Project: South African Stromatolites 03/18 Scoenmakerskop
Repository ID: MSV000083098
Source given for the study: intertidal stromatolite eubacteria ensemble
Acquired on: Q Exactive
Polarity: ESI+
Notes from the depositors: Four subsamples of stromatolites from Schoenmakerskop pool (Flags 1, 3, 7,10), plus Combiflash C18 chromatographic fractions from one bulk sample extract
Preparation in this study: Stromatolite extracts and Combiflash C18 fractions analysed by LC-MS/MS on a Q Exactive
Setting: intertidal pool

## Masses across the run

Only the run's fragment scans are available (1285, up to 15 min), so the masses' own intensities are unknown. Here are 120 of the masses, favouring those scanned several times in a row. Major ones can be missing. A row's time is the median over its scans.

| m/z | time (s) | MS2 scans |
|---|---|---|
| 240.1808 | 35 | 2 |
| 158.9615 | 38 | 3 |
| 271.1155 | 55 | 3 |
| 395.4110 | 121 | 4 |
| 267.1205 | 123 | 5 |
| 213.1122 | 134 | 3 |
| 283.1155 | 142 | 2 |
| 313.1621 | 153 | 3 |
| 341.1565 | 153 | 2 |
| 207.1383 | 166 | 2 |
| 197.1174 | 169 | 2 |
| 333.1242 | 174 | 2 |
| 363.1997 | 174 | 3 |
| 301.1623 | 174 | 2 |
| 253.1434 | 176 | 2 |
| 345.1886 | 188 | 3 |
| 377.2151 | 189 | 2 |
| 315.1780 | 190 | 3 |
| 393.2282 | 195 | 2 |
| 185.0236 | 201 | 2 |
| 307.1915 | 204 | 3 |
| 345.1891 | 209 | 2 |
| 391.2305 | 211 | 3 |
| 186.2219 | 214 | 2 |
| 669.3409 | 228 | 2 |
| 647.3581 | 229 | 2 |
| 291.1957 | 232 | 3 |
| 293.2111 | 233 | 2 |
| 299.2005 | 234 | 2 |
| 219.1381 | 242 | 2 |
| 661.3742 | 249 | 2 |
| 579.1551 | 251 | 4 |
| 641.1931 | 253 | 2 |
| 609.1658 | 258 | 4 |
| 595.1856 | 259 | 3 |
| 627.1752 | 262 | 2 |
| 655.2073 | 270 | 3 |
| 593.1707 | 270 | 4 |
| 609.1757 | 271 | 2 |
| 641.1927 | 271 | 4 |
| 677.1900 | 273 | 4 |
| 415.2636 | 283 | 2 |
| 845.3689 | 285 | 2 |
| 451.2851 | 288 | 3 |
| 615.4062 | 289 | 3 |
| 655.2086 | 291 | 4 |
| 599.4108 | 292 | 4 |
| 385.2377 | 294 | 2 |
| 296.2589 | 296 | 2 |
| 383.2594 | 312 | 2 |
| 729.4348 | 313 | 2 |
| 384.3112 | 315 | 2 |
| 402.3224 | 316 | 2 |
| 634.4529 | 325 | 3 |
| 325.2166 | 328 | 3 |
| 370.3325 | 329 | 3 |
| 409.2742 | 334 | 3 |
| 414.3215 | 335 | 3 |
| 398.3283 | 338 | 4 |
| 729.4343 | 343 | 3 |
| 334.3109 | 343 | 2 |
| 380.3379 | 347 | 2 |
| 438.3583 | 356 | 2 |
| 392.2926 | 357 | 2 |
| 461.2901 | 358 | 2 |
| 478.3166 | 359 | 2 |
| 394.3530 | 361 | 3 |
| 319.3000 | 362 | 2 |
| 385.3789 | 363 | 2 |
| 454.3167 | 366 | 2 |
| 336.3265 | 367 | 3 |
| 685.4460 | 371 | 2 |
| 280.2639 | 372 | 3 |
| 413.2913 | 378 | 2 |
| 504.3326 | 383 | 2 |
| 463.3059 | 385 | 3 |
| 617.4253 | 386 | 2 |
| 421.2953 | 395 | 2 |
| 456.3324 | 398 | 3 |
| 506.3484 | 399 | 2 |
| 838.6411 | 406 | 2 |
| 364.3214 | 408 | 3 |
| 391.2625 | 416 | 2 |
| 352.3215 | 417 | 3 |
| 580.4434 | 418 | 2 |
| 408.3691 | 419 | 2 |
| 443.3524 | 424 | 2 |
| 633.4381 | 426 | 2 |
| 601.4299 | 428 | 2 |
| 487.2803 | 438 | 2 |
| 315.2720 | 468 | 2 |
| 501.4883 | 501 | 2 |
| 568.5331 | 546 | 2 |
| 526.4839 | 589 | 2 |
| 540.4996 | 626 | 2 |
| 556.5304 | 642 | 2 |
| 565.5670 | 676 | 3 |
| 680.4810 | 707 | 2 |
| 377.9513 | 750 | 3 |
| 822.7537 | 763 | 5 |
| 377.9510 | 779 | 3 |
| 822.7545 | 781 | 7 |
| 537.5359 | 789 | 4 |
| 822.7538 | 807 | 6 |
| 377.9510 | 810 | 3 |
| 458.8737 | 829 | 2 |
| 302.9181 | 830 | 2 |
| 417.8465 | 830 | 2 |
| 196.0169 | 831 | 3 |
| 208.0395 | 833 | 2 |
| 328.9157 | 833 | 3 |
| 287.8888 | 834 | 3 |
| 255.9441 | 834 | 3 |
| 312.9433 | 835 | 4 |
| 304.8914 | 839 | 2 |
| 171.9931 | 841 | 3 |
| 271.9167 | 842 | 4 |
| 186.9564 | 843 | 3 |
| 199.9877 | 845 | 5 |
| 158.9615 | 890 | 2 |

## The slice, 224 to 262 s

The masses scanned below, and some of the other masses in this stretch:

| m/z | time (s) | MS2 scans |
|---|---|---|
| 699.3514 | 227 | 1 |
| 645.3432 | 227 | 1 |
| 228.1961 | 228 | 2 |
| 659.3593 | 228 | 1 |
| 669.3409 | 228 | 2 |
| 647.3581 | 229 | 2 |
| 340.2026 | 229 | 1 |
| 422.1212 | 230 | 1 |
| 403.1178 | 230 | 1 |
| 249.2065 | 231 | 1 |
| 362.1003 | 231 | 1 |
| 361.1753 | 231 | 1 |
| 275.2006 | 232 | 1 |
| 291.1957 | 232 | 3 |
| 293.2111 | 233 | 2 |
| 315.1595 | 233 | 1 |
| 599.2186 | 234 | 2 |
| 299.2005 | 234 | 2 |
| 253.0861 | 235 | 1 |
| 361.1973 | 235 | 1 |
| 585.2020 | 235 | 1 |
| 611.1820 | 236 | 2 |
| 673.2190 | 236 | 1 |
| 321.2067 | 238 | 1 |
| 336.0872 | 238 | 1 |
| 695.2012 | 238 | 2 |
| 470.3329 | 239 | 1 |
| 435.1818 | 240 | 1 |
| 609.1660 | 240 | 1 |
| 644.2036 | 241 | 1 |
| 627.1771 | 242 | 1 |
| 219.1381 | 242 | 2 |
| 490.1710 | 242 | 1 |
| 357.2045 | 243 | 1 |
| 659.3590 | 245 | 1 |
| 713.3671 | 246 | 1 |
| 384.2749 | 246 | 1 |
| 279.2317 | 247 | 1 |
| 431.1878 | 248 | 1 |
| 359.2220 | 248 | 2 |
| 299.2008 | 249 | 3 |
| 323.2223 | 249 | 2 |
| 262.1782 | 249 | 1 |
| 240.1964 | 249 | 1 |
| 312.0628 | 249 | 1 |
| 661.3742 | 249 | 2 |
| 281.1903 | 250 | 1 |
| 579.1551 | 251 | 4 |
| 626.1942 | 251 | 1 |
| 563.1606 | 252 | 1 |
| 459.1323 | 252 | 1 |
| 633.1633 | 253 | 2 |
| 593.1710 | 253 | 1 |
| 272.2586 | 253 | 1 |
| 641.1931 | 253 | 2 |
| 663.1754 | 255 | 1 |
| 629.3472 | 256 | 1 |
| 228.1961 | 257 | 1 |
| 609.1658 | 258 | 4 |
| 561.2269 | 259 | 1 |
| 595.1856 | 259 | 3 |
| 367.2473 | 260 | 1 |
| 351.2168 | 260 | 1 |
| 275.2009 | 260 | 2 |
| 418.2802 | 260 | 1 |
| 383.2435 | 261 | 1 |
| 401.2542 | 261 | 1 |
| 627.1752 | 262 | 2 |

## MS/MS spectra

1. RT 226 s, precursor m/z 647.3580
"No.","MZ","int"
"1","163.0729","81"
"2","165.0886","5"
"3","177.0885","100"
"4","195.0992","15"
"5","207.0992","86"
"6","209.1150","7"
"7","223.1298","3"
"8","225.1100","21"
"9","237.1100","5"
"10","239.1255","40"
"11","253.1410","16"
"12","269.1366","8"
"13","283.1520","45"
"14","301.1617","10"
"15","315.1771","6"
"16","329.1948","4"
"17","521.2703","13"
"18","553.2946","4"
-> Tentative composition C24H47N12O9+.
Fragment ions: m/z 521.2703 C19H37N8O9+ | m/z 283.1520 C11H19N6O3+ | m/z 269.1366 C10H17N6O3+ | m/z 239.1255 C9H15N6O2+ | m/z 237.1100 C9H13N6O2+ | m/z 225.1100 C8H13N6O2+ | m/z 209.1150 C8H13N6O+ | m/z 207.0992 C8H11N6O+ | m/z 195.0992 C7H11N6O+ | m/z 177.0885 C7H9N6+ | m/z 165.0886 C6H9N6+ | m/z 163.0729 C6H7N6+
Possible structures for C24H46N12O9 [M+H]+ (probability): COCN(COC)c1nc(NCOCNc2nc(N(COC)COC)nc(N(COC)COC)n2)nc(N(COC)COC)n1 33% | something else 67%

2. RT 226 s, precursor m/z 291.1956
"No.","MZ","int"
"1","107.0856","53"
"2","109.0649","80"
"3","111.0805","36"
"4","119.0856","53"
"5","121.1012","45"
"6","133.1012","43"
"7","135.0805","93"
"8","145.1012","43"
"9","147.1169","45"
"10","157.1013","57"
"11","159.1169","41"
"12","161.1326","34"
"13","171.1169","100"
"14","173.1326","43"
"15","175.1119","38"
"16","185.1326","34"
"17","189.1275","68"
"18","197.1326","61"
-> Level 3: related to the [M+H]+ ion of androstanedione, CC12CCC3C(CCC4CC(=O)CCC43C)C1CCC2=O, with +O -CH2 (+1.9793 Da). So [M+H]+ of C18H26O3. The scaffold is a hypothesis.
Fragment ions: m/z 197.1326 C15H17+ | m/z 189.1275 C13H17O+ | m/z 185.1326 C14H17+ | m/z 175.1119 C12H15O+ | m/z 173.1326 C13H17+ | m/z 171.1169 C13H15+ | m/z 161.1326 C12H17+ | m/z 159.1169 C12H15+ | m/z 157.1013 C12H13+ | m/z 147.1169 C11H15+ | m/z 145.1012 C11H13+ | m/z 135.0805 C9H11O+ | m/z 133.1012 C10H13+ | m/z 121.1012 C9H13+ | m/z 119.0856 C9H11+ | m/z 111.0805 C7H11O+ | m/z 109.0649 C7H9O+ | m/z 107.0856 C8H11+

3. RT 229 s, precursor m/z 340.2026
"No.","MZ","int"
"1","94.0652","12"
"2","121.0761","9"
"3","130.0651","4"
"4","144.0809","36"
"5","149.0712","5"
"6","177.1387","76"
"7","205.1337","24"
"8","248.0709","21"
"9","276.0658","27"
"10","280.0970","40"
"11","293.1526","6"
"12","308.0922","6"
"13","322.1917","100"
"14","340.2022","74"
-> Ion C20H26N3O2+, likely [M+H]+ of C20H25N3O2; structure open.
Fragment ions: m/z 340.2022 C20H26N3O2+ (precursor) | m/z 322.1917 C20H24N3O+ loss of H2O | m/z 205.1337 C12H17N2O+ | m/z 177.1387 C11H17N2+ | m/z 149.0712 C8H9N2O+ | m/z 144.0809 C10H10N+ | m/z 121.0761 C7H9N2+ | m/z 94.0652 C6H8N+

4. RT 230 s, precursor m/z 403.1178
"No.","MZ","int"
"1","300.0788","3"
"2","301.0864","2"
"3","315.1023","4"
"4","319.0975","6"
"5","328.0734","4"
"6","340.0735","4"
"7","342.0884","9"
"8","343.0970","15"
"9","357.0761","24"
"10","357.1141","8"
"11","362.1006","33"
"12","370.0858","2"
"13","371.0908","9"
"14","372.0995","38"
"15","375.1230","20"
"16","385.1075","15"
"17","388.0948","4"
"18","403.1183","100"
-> Ion C24H19O6+, likely [M+H]+ of C24H18O6; structure open.
Fragment ions: m/z 403.1183 C24H19O6+ (precursor) | m/z 385.1075 C24H17O5+ loss of H2O | m/z 375.1230 C23H19O5+ loss of CO | m/z 372.0995 C23H16O5+• | m/z 371.0908 C23H15O5+ loss of CH4O | m/z 357.1141 C23H17O4+ loss of CH2O2 | m/z 357.0761 C22H13O5+ loss of C2H6O | m/z 343.0970 C22H15O4+ loss of C2H4O2 | m/z 342.0884 C22H14O4+• | m/z 328.0734 C21H12O4+• | m/z 319.0975 C20H15O4+ loss of C4H4O2 | m/z 315.1023 C21H15O3+ loss of C3H4O3 | m/z 301.0864 C20H13O3+
Possible structures for C24H18O6 [M+H]+ (probability): COc1c(C)cc2c(c1-c1c(OC)c(C)cc3c1C(=O)C=CC3=O)C(=O)C=CC2=O 7% | COc1cc(C)cc2c1C(=O)C=C(c1c(C)cc3c(c1OC)C(=O)C=CC3=O)C2=O 3% | something else 90%

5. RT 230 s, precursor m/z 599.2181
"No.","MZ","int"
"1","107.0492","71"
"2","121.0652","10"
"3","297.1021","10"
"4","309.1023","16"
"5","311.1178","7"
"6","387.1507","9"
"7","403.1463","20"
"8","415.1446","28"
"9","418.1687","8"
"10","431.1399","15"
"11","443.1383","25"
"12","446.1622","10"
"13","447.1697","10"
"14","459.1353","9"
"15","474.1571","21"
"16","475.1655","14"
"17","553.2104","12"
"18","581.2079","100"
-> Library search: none. Formula candidates: C37H31N2O6+, score 0.74. Top candidate: [M+H]+ of C37H30N2O6. Assuming C37H31N2O6+: fragment formulas: 581.2079 C37H29N2O5+, 553.2104 C36H29N2O4+, 475.1655 C30H23N2O4+, 459.1353 C29H19N2O4+, 447.1697 C29H23N2O3+, 446.1622 C26H24NO6+, 443.1383 C29H19N2O3+, 431.1399 C28H19N2O3+, 415.1446 C28H19N2O2+, 403.1463 C27H19N2O2+, 387.1507 C27H19N2O+, 311.1178 C21H15N2O+, 309.1023 C21H13N2O+, 297.1021 C20H13N2O+, 121.0652 C8H9O+, 107.0492 C7H7O+. Neutral losses: H2O to 581.2079.

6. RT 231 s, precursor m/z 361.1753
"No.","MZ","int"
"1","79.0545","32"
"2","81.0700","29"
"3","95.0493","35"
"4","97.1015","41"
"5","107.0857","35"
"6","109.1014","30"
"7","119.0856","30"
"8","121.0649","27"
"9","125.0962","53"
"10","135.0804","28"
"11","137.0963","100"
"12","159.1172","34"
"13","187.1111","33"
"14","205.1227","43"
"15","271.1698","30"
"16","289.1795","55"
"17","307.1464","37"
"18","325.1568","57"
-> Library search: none. No formula scored well. By mass alone: 159.1172 C12H15+, 137.0963 C9H13O+, 125.0962 C8H13O+, 121.0649 C8H9O+, 119.0856 C9H11+, 109.1014 C8H13+, 107.0857 C8H11+, 97.1015 C7H13+, 95.0493 C6H7O+, 81.0700 C6H9+, 79.0545 C6H7+.

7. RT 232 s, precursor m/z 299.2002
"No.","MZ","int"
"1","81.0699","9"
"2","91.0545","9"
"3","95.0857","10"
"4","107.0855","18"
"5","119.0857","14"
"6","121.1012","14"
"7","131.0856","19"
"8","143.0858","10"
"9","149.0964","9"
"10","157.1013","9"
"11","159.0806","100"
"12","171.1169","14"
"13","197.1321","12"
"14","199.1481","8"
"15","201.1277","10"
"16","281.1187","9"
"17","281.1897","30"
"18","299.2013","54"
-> Composition C20H27O2+; not identified further.
Fragment ions: m/z 299.2013 C20H27O2+ (precursor) | m/z 281.1897 C20H25O+ loss of H2O | m/z 201.1277 C14H17O+ loss of C6H10O | m/z 199.1481 C15H19+ | m/z 197.1321 C15H17+ | m/z 171.1169 C13H15+ | m/z 159.0806 C11H11O+ | m/z 157.1013 C12H13+ | m/z 149.0964 C10H13O+ | m/z 143.0858 C11H11+ | m/z 131.0856 C10H11+ | m/z 121.1012 C9H13+ | m/z 119.0857 C9H11+ | m/z 107.0855 C8H11+ | m/z 95.0857 C7H11+ | m/z 91.0545 C7H7+ | m/z 81.0699 C6H9+

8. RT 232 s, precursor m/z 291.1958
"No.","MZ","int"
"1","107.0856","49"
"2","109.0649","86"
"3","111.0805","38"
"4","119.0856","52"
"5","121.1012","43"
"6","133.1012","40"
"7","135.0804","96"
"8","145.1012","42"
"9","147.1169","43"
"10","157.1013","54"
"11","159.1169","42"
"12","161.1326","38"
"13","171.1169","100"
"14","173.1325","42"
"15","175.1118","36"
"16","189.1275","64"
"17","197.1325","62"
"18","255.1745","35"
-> Level 3: related to the [M+H]+ ion of androstanedione, CC12CCC3C(CCC4CC(=O)CCC43C)C1CCC2=O, with +O -CH2 (+1.9793 Da). So [M+H]+ of C18H26O3. The link is tentative.
Fragment ions: m/z 255.1745 C18H23O+ loss of 2 H2O | m/z 197.1325 C15H17+ | m/z 189.1275 C13H17O+ | m/z 175.1118 C12H15O+ | m/z 173.1325 C13H17+ | m/z 171.1169 C13H15+ | m/z 161.1326 C12H17+ | m/z 159.1169 C12H15+ | m/z 157.1013 C12H13+ | m/z 147.1169 C11H15+ | m/z 145.1012 C11H13+ | m/z 135.0804 C9H11O+ | m/z 133.1012 C10H13+ | m/z 121.1012 C9H13+ | m/z 119.0856 C9H11+ | m/z 111.0805 C7H11O+ | m/z 109.0649 C7H9O+ | m/z 107.0856 C8H11+

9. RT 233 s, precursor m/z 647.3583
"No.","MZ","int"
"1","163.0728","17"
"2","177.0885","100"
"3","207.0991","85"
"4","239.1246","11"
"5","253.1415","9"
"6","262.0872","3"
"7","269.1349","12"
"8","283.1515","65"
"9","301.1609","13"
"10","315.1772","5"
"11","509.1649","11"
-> Tentative composition C24H47N12O9+.
Fragment ions: m/z 253.1415 C10H17N6O2+ | m/z 207.0991 C8H11N6O+ | m/z 177.0885 C7H9N6+ | m/z 163.0728 C6H7N6+
Possible structures for C24H46N12O9 [M+H]+ (probability): COCN(COC)c1nc(NCOCNc2nc(N(COC)COC)nc(N(COC)COC)n2)nc(N(COC)COC)n1 33% | something else 67%

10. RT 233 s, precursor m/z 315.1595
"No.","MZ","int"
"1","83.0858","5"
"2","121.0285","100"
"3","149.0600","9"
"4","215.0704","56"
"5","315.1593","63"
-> Ion C19H23O4+, likely [M+H]+ of C19H22O4; structure open. Likely class: Benzene and substituted derivatives.
Fragment ions: m/z 315.1593 C19H23O4+ (precursor) | m/z 215.0704 C13H11O3+ | m/z 149.0600 C9H9O2+ | m/z 121.0285 C7H5O2+ | m/z 83.0858 C6H11+

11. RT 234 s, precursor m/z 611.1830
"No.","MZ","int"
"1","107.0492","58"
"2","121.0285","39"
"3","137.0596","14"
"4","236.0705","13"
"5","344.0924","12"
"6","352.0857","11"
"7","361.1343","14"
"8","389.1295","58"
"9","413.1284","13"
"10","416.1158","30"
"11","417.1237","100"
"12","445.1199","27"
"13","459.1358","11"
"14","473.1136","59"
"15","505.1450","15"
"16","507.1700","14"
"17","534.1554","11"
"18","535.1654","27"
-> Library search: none. Formula candidates: C37H27N2O7+, score 0.16. By mass alone: 107.0492 C7H7O+.

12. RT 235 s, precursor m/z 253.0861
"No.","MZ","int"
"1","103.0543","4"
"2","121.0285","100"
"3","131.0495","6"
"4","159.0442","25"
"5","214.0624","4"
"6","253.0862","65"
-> Composition C16H13O3+; not identified further.
Fragment ions: m/z 253.0862 C16H13O3+ (precursor) | m/z 159.0442 C10H7O2+ loss of C6H6O | m/z 131.0495 C9H7O+ | m/z 121.0285 C7H5O2+

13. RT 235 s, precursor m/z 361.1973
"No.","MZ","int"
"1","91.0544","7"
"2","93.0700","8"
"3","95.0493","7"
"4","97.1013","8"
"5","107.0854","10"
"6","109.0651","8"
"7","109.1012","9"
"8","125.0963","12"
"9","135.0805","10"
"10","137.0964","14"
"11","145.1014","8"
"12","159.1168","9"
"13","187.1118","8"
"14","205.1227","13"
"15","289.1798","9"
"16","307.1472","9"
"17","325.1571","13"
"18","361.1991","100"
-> Tentative composition C19H30NaO5+. This ion alone may not settle the call.
Fragment ions: m/z 361.1991 C19H30NaO5+ (precursor) | m/z 289.1798 C18H25O3+ | m/z 205.1227 C13H17O2+ | m/z 187.1118 C13H15O+ | m/z 159.1168 C12H15+ | m/z 145.1014 C11H13+ | m/z 137.0964 C9H13O+ | m/z 135.0805 C9H11O+ | m/z 125.0963 C8H13O+ | m/z 109.1012 C8H13+ | m/z 109.0651 C7H9O+ | m/z 107.0854 C8H11+ | m/z 97.1013 C7H13+ | m/z 95.0493 C6H7O+ | m/z 93.0700 C7H9+ | m/z 91.0544 C7H7+

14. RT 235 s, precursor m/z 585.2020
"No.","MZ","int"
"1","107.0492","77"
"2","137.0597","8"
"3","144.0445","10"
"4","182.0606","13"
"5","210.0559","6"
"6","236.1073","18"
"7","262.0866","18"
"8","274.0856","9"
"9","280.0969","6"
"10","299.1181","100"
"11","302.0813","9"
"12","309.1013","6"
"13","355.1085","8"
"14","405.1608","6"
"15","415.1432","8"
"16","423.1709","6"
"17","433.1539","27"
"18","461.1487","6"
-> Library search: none. Formula candidates: C36H29N2O6+, score 0.33. By mass alone: 107.0492 C7H7O+.

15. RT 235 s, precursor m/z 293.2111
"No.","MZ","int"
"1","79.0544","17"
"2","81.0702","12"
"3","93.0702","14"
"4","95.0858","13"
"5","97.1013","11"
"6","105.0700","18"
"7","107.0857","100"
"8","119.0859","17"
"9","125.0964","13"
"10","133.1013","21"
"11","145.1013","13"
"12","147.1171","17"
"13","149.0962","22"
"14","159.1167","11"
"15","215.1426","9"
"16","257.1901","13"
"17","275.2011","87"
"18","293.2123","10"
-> Composition C18H29O3+; not identified further. Likely class: Fatty Acyls.
Fragment ions: m/z 293.2123 C18H29O3+ (precursor) | m/z 275.2011 C18H27O2+ loss of H2O | m/z 257.1901 C18H25O+ loss of 2 H2O | m/z 215.1426 C15H19O+ | m/z 159.1167 C12H15+ | m/z 149.0962 C10H13O+ | m/z 147.1171 C11H15+ | m/z 145.1013 C11H13+ | m/z 133.1013 C10H13+ | m/z 125.0964 C8H13O+ | m/z 119.0859 C9H11+ | m/z 107.0857 C8H11+ | m/z 105.0700 C8H9+ | m/z 97.1013 C7H13+ | m/z 95.0858 C7H11+ | m/z 93.0702 C7H9+ | m/z 81.0702 C6H9+ | m/z 79.0544 C6H7+

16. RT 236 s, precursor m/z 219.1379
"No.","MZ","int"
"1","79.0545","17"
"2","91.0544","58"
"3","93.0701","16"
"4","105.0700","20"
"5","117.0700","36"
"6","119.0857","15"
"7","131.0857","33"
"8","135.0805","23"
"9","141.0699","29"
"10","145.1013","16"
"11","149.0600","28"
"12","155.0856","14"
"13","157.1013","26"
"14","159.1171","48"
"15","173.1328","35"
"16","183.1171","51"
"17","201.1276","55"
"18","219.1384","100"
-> Composition C14H19O2+; not identified further.
Fragment ions: m/z 219.1384 C14H19O2+ (precursor) | m/z 201.1276 C14H17O+ loss of H2O | m/z 183.1171 C14H15+ loss of 2 H2O | m/z 173.1328 C13H17+ loss of CH2O2 | m/z 159.1171 C12H15+ loss of C2H4O2 | m/z 157.1013 C12H13+ loss of C2H6O2 | m/z 155.0856 C12H11+ | m/z 149.0600 C9H9O2+ loss of C5H10 | m/z 145.1013 C11H13+ loss of C3H6O2 | m/z 141.0699 C11H9+ | m/z 135.0805 C9H11O+ loss of C5H8O | m/z 131.0857 C10H11+ loss of C4H8O2 | m/z 119.0857 C9H11+ | m/z 117.0700 C9H9+ | m/z 105.0700 C8H9+ | m/z 93.0701 C7H9+ | m/z 91.0544 C7H7+ | m/z 79.0545 C6H7+

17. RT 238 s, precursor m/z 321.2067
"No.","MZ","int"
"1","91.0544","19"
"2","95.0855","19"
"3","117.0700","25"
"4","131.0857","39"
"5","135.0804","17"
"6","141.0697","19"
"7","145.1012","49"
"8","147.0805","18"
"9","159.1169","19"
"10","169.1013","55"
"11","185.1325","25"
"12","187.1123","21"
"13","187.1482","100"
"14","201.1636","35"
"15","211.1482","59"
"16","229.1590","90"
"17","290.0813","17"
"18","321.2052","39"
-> Ion C19H29O4+, likely [M+H]+ of C19H28O4; structure open.
Fragment ions: m/z 321.2052 C19H29O4+ (precursor) | m/z 229.1590 C16H21O+ loss of C3H8O3 | m/z 211.1482 C16H19+ | m/z 201.1636 C15H21+ | m/z 187.1482 C14H19+ | m/z 187.1123 C13H15O+ | m/z 185.1325 C14H17+ | m/z 169.1013 C13H13+ | m/z 159.1169 C12H15+ | m/z 147.0805 C10H11O+ | m/z 145.1012 C11H13+ | m/z 141.0697 C11H9+ | m/z 135.0804 C9H11O+ | m/z 131.0857 C10H11+ | m/z 117.0700 C9H9+ | m/z 95.0855 C7H11+ | m/z 91.0544 C7H7+

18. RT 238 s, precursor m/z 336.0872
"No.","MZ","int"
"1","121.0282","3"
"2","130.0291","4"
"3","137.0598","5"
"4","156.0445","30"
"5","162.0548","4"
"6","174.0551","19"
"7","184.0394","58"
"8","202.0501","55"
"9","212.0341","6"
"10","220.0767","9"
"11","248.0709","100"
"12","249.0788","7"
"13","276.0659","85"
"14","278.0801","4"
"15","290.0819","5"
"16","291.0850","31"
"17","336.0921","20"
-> Composition C19H14NO5+; not identified further.
Fragment ions: m/z 290.0819 C18H12NO3+ loss of CH2O2 | m/z 276.0659 C17H10NO3+ loss of C2H4O2 | m/z 248.0709 C16H10NO2+ loss of C3H4O3 | m/z 220.0767 C15H10NO+ | m/z 202.0501 C11H8NO3+ | m/z 184.0394 C11H6NO2+ | m/z 174.0551 C10H8NO2+ | m/z 156.0445 C10H6NO+

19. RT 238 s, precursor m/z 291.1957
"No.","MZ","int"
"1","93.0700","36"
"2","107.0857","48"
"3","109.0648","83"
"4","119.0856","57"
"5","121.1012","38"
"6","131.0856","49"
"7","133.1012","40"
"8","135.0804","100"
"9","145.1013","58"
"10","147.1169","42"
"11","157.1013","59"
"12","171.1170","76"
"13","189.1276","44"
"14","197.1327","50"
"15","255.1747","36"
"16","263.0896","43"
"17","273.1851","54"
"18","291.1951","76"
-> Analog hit: Normethandrone | CC1(O)CCC2C3CCC4=CC(=O)CCC4C3CCC21C | [M+H]+ | delta +1.9793 | +O -CH2. Likely C18H26O3, observed as [M+H]+. The link is tentative.
Fragment ions: m/z 291.1951 C18H27O3+ (precursor) | m/z 273.1851 C18H25O2+ loss of H2O | m/z 255.1747 C18H23O+ loss of 2 H2O | m/z 197.1327 C15H17+ | m/z 171.1170 C13H15+ | m/z 157.1013 C12H13+ | m/z 147.1169 C11H15+ | m/z 145.1013 C11H13+ | m/z 135.0804 C9H11O+ | m/z 133.1012 C10H13+ | m/z 131.0856 C10H11+ | m/z 121.1012 C9H13+ | m/z 119.0856 C9H11+ | m/z 109.0648 C7H9O+ | m/z 107.0857 C8H11+ | m/z 93.0700 C7H9+

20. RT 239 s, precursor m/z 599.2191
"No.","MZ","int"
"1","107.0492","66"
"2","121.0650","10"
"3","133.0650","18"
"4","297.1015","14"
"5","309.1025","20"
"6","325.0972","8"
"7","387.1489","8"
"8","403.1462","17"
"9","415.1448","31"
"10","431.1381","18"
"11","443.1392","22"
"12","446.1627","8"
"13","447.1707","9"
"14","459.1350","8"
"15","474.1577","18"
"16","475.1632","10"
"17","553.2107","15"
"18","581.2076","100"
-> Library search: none. Formula candidates: C37H31N2O6+, score 0.76. Top candidate: [M+H]+ of C37H30N2O6. Assuming C37H31N2O6+: assigned product ions: 581.2076 C37H29N2O5+, 553.2107 C36H29N2O4+, 459.1350 C29H19N2O4+, 447.1707 C29H23N2O3+, 443.1392 C29H19N2O3+, 431.1381 C28H19N2O3+, 415.1448 C28H19N2O2+, 403.1462 C27H19N2O2+, 387.1489 C27H19N2O+, 325.0972 C21H13N2O2+, 309.1025 C21H13N2O+, 297.1015 C20H13N2O+, 133.0650 C9H9O+, 121.0650 C8H9O+, 107.0492 C7H7O+. Neutral losses: H2O to 581.2076.

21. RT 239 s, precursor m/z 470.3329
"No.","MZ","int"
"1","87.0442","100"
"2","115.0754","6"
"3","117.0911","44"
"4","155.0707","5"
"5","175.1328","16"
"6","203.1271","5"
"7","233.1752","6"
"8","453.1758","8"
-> Ion C22H48NO9+, likely [M+NH4]+ of C22H44O9; structure open.
Fragment ions: m/z 233.1752 C12H25O4+ | m/z 203.1271 C10H19O4+ | m/z 175.1328 C9H19O3+ | m/z 155.0707 C8H11O3+ | m/z 117.0911 C6H13O2+ | m/z 115.0754 C6H11O2+ | m/z 87.0442 C4H7O2+

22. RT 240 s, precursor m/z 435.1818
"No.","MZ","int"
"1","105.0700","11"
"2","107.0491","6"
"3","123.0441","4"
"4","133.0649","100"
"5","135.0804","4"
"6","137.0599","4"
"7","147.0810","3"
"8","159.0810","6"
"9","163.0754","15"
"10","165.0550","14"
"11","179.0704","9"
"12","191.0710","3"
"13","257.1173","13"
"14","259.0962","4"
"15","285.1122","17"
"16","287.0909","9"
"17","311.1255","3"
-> Composition C26H27O6+; not identified further.
Fragment ions: m/z 287.0909 C16H15O5+ | m/z 285.1122 C17H17O4+ | m/z 257.1173 C16H17O3+ | m/z 179.0704 C10H11O3+ | m/z 165.0550 C9H9O3+ | m/z 163.0754 C10H11O2+ | m/z 159.0810 C11H11O+ | m/z 137.0599 C8H9O2+ | m/z 135.0804 C9H11O+ | m/z 133.0649 C9H9O+ | m/z 107.0491 C7H7O+ | m/z 105.0700 C8H9+

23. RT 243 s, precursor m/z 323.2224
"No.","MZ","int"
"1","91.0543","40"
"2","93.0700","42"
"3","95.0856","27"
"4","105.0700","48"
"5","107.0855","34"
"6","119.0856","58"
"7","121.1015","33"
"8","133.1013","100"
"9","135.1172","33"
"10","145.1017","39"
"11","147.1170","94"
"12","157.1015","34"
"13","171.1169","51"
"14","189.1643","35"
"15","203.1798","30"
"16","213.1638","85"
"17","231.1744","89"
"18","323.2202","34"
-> Composition C19H31O4+; not identified further.
Fragment ions: m/z 323.2202 C19H31O4+ (precursor) | m/z 231.1744 C16H23O+ loss of C3H8O3 | m/z 213.1638 C16H21+ | m/z 203.1798 C15H23+ | m/z 189.1643 C14H21+ | m/z 171.1169 C13H15+ | m/z 157.1015 C12H13+ | m/z 147.1170 C11H15+ | m/z 145.1017 C11H13+ | m/z 135.1172 C10H15+ | m/z 133.1013 C10H13+ | m/z 121.1015 C9H13+ | m/z 119.0856 C9H11+ | m/z 107.0855 C8H11+ | m/z 105.0700 C8H9+ | m/z 95.0856 C7H11+ | m/z 93.0700 C7H9+ | m/z 91.0543 C7H7+

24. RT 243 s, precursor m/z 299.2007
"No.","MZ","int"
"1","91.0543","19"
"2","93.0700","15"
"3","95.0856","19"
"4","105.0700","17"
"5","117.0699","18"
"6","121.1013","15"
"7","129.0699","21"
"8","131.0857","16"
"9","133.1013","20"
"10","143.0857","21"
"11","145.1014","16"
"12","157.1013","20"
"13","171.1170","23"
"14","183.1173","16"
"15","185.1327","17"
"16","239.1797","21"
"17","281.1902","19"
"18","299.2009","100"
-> Composition C20H27O2+; not identified further.
Fragment ions: m/z 299.2009 C20H27O2+ (precursor) | m/z 281.1902 C20H25O+ loss of H2O | m/z 239.1797 C18H23+ loss of C2H4O2 | m/z 185.1327 C14H17+ | m/z 183.1173 C14H15+ | m/z 171.1170 C13H15+ | m/z 157.1013 C12H13+ | m/z 145.1014 C11H13+ | m/z 143.0857 C11H11+ | m/z 133.1013 C10H13+ | m/z 131.0857 C10H11+ | m/z 129.0699 C10H9+ | m/z 121.1013 C9H13+ | m/z 117.0699 C9H9+ | m/z 105.0700 C8H9+ | m/z 95.0856 C7H11+ | m/z 93.0700 C7H9+ | m/z 91.0543 C7H7+

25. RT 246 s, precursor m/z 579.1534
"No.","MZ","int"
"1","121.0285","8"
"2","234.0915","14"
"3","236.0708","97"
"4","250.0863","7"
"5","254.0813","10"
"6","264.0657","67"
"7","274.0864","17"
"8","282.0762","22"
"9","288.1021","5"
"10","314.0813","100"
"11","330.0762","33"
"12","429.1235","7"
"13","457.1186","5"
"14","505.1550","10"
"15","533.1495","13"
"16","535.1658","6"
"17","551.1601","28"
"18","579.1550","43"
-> Ion C36H23N2O6+, likely [M+H]+ of C36H22N2O6; structure open. Likely class: Indoles and derivatives.
Fragment ions: m/z 579.1550 C36H23N2O6+ (precursor) | m/z 551.1601 C35H23N2O5+ loss of CO | m/z 535.1658 C35H23N2O4+ loss of CO2 | m/z 533.1495 C35H21N2O4+ loss of CH2O2 | m/z 505.1550 C34H21N2O3+ loss of C2H2O3 | m/z 457.1186 C29H17N2O4+ | m/z 429.1235 C28H17N2O3+ | m/z 330.0762 C20H12NO4+ | m/z 314.0813 C20H12NO3+ | m/z 288.1021 C19H14NO2+ | m/z 282.0762 C16H12NO4+ | m/z 274.0864 C18H12NO2+ | m/z 264.0657 C16H10NO3+ | m/z 254.0813 C15H12NO3+ | m/z 250.0863 C16H12NO2+ | m/z 236.0708 C15H10NO2+ | m/z 234.0915 C16H12NO+ | m/z 121.0285 C7H5O2+

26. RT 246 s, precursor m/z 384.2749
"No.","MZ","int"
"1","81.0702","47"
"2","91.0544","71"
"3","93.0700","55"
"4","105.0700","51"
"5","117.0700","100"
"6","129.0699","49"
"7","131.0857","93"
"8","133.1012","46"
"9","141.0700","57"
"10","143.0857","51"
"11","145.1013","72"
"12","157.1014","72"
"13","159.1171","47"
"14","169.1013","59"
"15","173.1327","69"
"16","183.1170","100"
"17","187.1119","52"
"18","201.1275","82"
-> Ion C21H38NO5+, likely [M+NH4]+ of C21H34O5; structure open.
Fragment ions: m/z 201.1275 C14H17O+ | m/z 187.1119 C13H15O+ | m/z 183.1170 C14H15+ | m/z 173.1327 C13H17+ | m/z 169.1013 C13H13+ | m/z 159.1171 C12H15+ | m/z 157.1014 C12H13+ | m/z 145.1013 C11H13+ | m/z 143.0857 C11H11+ | m/z 141.0700 C11H9+ | m/z 133.1012 C10H13+ | m/z 131.0857 C10H11+ | m/z 129.0699 C10H9+ | m/z 117.0700 C9H9+ | m/z 105.0700 C8H9+ | m/z 93.0700 C7H9+ | m/z 91.0544 C7H7+ | m/z 81.0702 C6H9+

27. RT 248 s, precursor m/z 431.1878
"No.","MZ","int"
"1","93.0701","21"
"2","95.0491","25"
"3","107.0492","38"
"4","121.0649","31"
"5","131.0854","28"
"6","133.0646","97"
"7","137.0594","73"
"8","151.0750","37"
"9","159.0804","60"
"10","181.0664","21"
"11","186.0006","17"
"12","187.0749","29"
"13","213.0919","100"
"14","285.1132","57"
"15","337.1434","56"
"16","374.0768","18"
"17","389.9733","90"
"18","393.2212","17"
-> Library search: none. No formula scored well. By mass alone: 131.0854 C10H11+, 121.0649 C8H9O+, 107.0492 C7H7O+, 93.0701 C7H9+.

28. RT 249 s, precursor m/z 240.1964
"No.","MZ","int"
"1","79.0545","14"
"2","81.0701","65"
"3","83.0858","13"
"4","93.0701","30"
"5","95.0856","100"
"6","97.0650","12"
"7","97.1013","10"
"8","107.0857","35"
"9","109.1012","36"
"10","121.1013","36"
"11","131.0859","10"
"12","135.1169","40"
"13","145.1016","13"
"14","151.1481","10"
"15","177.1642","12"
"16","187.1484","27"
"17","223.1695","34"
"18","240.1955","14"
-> Composition C14H26NO2+; not identified further.
Fragment ions: m/z 240.1955 C14H26NO2+ (precursor) | m/z 223.1695 C14H23O2+ loss of NH3 | m/z 187.1484 C14H19+ loss of 2 H2O + NH3 | m/z 177.1642 C13H21+ loss of CH5NO2 | m/z 151.1481 C11H19+ loss of C3H7NO2 | m/z 145.1016 C11H13+ | m/z 135.1169 C10H15+ | m/z 131.0859 C10H11+ | m/z 121.1013 C9H13+ | m/z 109.1012 C8H13+ | m/z 107.0857 C8H11+ | m/z 97.1013 C7H13+ | m/z 97.0650 C6H9O+ | m/z 95.0856 C7H11+ | m/z 93.0701 C7H9+ | m/z 83.0858 C6H11+ | m/z 81.0701 C6H9+ | m/z 79.0545 C6H7+

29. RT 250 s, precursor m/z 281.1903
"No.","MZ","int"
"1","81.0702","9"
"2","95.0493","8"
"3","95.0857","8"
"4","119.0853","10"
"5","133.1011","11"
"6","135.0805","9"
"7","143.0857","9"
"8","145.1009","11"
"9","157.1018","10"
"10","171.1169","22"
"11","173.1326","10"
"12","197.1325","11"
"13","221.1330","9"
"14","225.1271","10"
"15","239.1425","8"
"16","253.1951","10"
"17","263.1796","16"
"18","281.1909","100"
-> Composition C20H25O+; not identified further.
Fragment ions: m/z 281.1909 C20H25O+ (precursor) | m/z 263.1796 C20H23+ loss of H2O | m/z 253.1951 C19H25+ loss of CO | m/z 239.1425 C17H19O+ loss of C3H6 | m/z 225.1271 C16H17O+ loss of C4H8 | m/z 221.1330 C17H17+ loss of C3H8O | m/z 197.1325 C15H17+ loss of C5H8O | m/z 173.1326 C13H17+ | m/z 171.1169 C13H15+ | m/z 157.1018 C12H13+ | m/z 145.1009 C11H13+ | m/z 143.0857 C11H11+ | m/z 135.0805 C9H11O+ | m/z 133.1011 C10H13+ | m/z 119.0853 C9H11+ | m/z 95.0857 C7H11+ | m/z 95.0493 C6H7O+ | m/z 81.0702 C6H9+

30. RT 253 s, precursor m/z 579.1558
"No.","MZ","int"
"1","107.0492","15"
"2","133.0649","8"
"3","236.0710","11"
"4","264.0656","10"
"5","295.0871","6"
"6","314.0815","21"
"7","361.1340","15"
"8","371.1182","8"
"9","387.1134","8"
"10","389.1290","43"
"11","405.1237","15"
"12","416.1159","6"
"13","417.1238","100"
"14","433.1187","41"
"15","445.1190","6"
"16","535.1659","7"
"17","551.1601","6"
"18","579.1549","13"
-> Tentative composition C36H23N2O6+. A better scan would help confirm this.
Fragment ions: m/z 579.1549 C36H23N2O6+ (precursor) | m/z 551.1601 C35H23N2O5+ loss of CO | m/z 535.1659 C35H23N2O4+ loss of CO2 | m/z 445.1190 C28H17N2O4+ | m/z 433.1187 C27H17N2O4+ | m/z 417.1238 C27H17N2O3+ | m/z 405.1237 C26H17N2O3+ | m/z 389.1290 C26H17N2O2+ | m/z 387.1134 C26H15N2O2+ | m/z 371.1182 C26H15N2O+ | m/z 361.1340 C25H17N2O+ | m/z 314.0815 C20H12NO3+ | m/z 295.0871 C20H11N2O+ | m/z 264.0656 C16H10NO3+ | m/z 236.0710 C15H10NO2+ | m/z 133.0649 C9H9O+ | m/z 107.0492 C7H7O+

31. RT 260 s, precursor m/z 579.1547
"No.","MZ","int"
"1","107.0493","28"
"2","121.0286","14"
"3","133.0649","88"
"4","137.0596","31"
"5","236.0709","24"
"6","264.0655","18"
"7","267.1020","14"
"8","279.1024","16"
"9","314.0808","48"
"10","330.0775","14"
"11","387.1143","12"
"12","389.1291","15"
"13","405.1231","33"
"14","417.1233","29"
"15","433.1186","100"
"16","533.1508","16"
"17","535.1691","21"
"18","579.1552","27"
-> Tentative composition C36H23N2O6+. A better scan would help confirm this.
Fragment ions: m/z 579.1552 C36H23N2O6+ (precursor) | m/z 533.1508 C35H21N2O4+ loss of CH2O2 | m/z 433.1186 C27H17N2O4+ | m/z 417.1233 C27H17N2O3+ | m/z 405.1231 C26H17N2O3+ | m/z 389.1291 C26H17N2O2+ | m/z 387.1143 C26H15N2O2+ | m/z 330.0775 C20H12NO4+ | m/z 314.0808 C20H12NO3+ | m/z 264.0655 C16H10NO3+ | m/z 236.0709 C15H10NO2+ | m/z 137.0596 C8H9O2+ | m/z 133.0649 C9H9O+ | m/z 121.0286 C7H5O2+ | m/z 107.0493 C7H7O+

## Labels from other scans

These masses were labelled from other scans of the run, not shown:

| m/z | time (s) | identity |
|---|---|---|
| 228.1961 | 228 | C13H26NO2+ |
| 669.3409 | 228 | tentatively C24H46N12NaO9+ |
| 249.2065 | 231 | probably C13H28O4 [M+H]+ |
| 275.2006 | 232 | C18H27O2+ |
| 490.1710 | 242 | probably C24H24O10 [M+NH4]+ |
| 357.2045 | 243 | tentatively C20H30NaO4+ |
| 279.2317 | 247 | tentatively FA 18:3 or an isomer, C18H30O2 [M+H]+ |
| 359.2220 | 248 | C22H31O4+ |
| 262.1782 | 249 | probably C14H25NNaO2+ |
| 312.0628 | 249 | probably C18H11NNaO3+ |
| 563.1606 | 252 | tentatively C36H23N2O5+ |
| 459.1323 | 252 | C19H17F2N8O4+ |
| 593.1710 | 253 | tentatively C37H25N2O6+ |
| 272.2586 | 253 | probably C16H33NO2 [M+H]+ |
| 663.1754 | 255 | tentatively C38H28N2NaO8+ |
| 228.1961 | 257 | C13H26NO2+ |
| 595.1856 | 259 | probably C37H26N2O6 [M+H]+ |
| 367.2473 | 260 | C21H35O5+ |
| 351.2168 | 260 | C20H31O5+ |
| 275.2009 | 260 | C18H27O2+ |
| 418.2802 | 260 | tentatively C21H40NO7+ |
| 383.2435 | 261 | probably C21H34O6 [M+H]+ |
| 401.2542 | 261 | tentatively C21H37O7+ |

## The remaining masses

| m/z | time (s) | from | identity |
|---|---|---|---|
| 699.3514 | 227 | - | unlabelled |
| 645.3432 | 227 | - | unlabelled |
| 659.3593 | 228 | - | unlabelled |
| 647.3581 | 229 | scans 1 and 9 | tentatively C24H47N12O9+ |
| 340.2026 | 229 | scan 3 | probably C20H25N3O2 [M+H]+ |
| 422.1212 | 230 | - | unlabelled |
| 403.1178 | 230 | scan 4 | probably C24H18O6 [M+H]+ |
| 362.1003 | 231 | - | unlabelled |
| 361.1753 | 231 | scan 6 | unlabelled |
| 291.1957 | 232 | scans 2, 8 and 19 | probably C18H26O3 [M+H]+ |
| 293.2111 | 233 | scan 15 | C18H29O3+ |
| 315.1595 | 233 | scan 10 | probably C19H22O4 [M+H]+ |
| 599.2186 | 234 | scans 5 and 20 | unlabelled |
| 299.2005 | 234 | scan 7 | C20H27O2+ |
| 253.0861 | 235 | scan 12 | C16H13O3+ |
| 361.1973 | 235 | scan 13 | tentatively C19H30NaO5+ |
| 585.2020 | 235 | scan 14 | unlabelled |
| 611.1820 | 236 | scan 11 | unlabelled |
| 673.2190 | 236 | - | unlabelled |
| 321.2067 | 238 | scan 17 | probably C19H28O4 [M+H]+ |
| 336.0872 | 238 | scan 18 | C19H14NO5+ |
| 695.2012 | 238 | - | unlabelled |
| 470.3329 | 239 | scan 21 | probably C22H44O9 [M+NH4]+ |
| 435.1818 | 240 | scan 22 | C26H27O6+ |
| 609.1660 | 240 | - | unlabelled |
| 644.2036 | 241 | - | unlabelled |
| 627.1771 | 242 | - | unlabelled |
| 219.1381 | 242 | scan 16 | C14H19O2+ |
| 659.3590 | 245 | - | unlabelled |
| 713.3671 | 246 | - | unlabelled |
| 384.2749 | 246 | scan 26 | probably C21H34O5 [M+NH4]+ |
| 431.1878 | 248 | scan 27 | unlabelled |
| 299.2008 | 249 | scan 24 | C20H27O2+ |
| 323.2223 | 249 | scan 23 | C19H31O4+ |
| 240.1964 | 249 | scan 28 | C14H26NO2+ |
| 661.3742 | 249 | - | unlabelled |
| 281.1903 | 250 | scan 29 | C20H25O+ |
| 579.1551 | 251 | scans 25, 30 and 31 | probably C36H22N2O6 [M+H]+ |
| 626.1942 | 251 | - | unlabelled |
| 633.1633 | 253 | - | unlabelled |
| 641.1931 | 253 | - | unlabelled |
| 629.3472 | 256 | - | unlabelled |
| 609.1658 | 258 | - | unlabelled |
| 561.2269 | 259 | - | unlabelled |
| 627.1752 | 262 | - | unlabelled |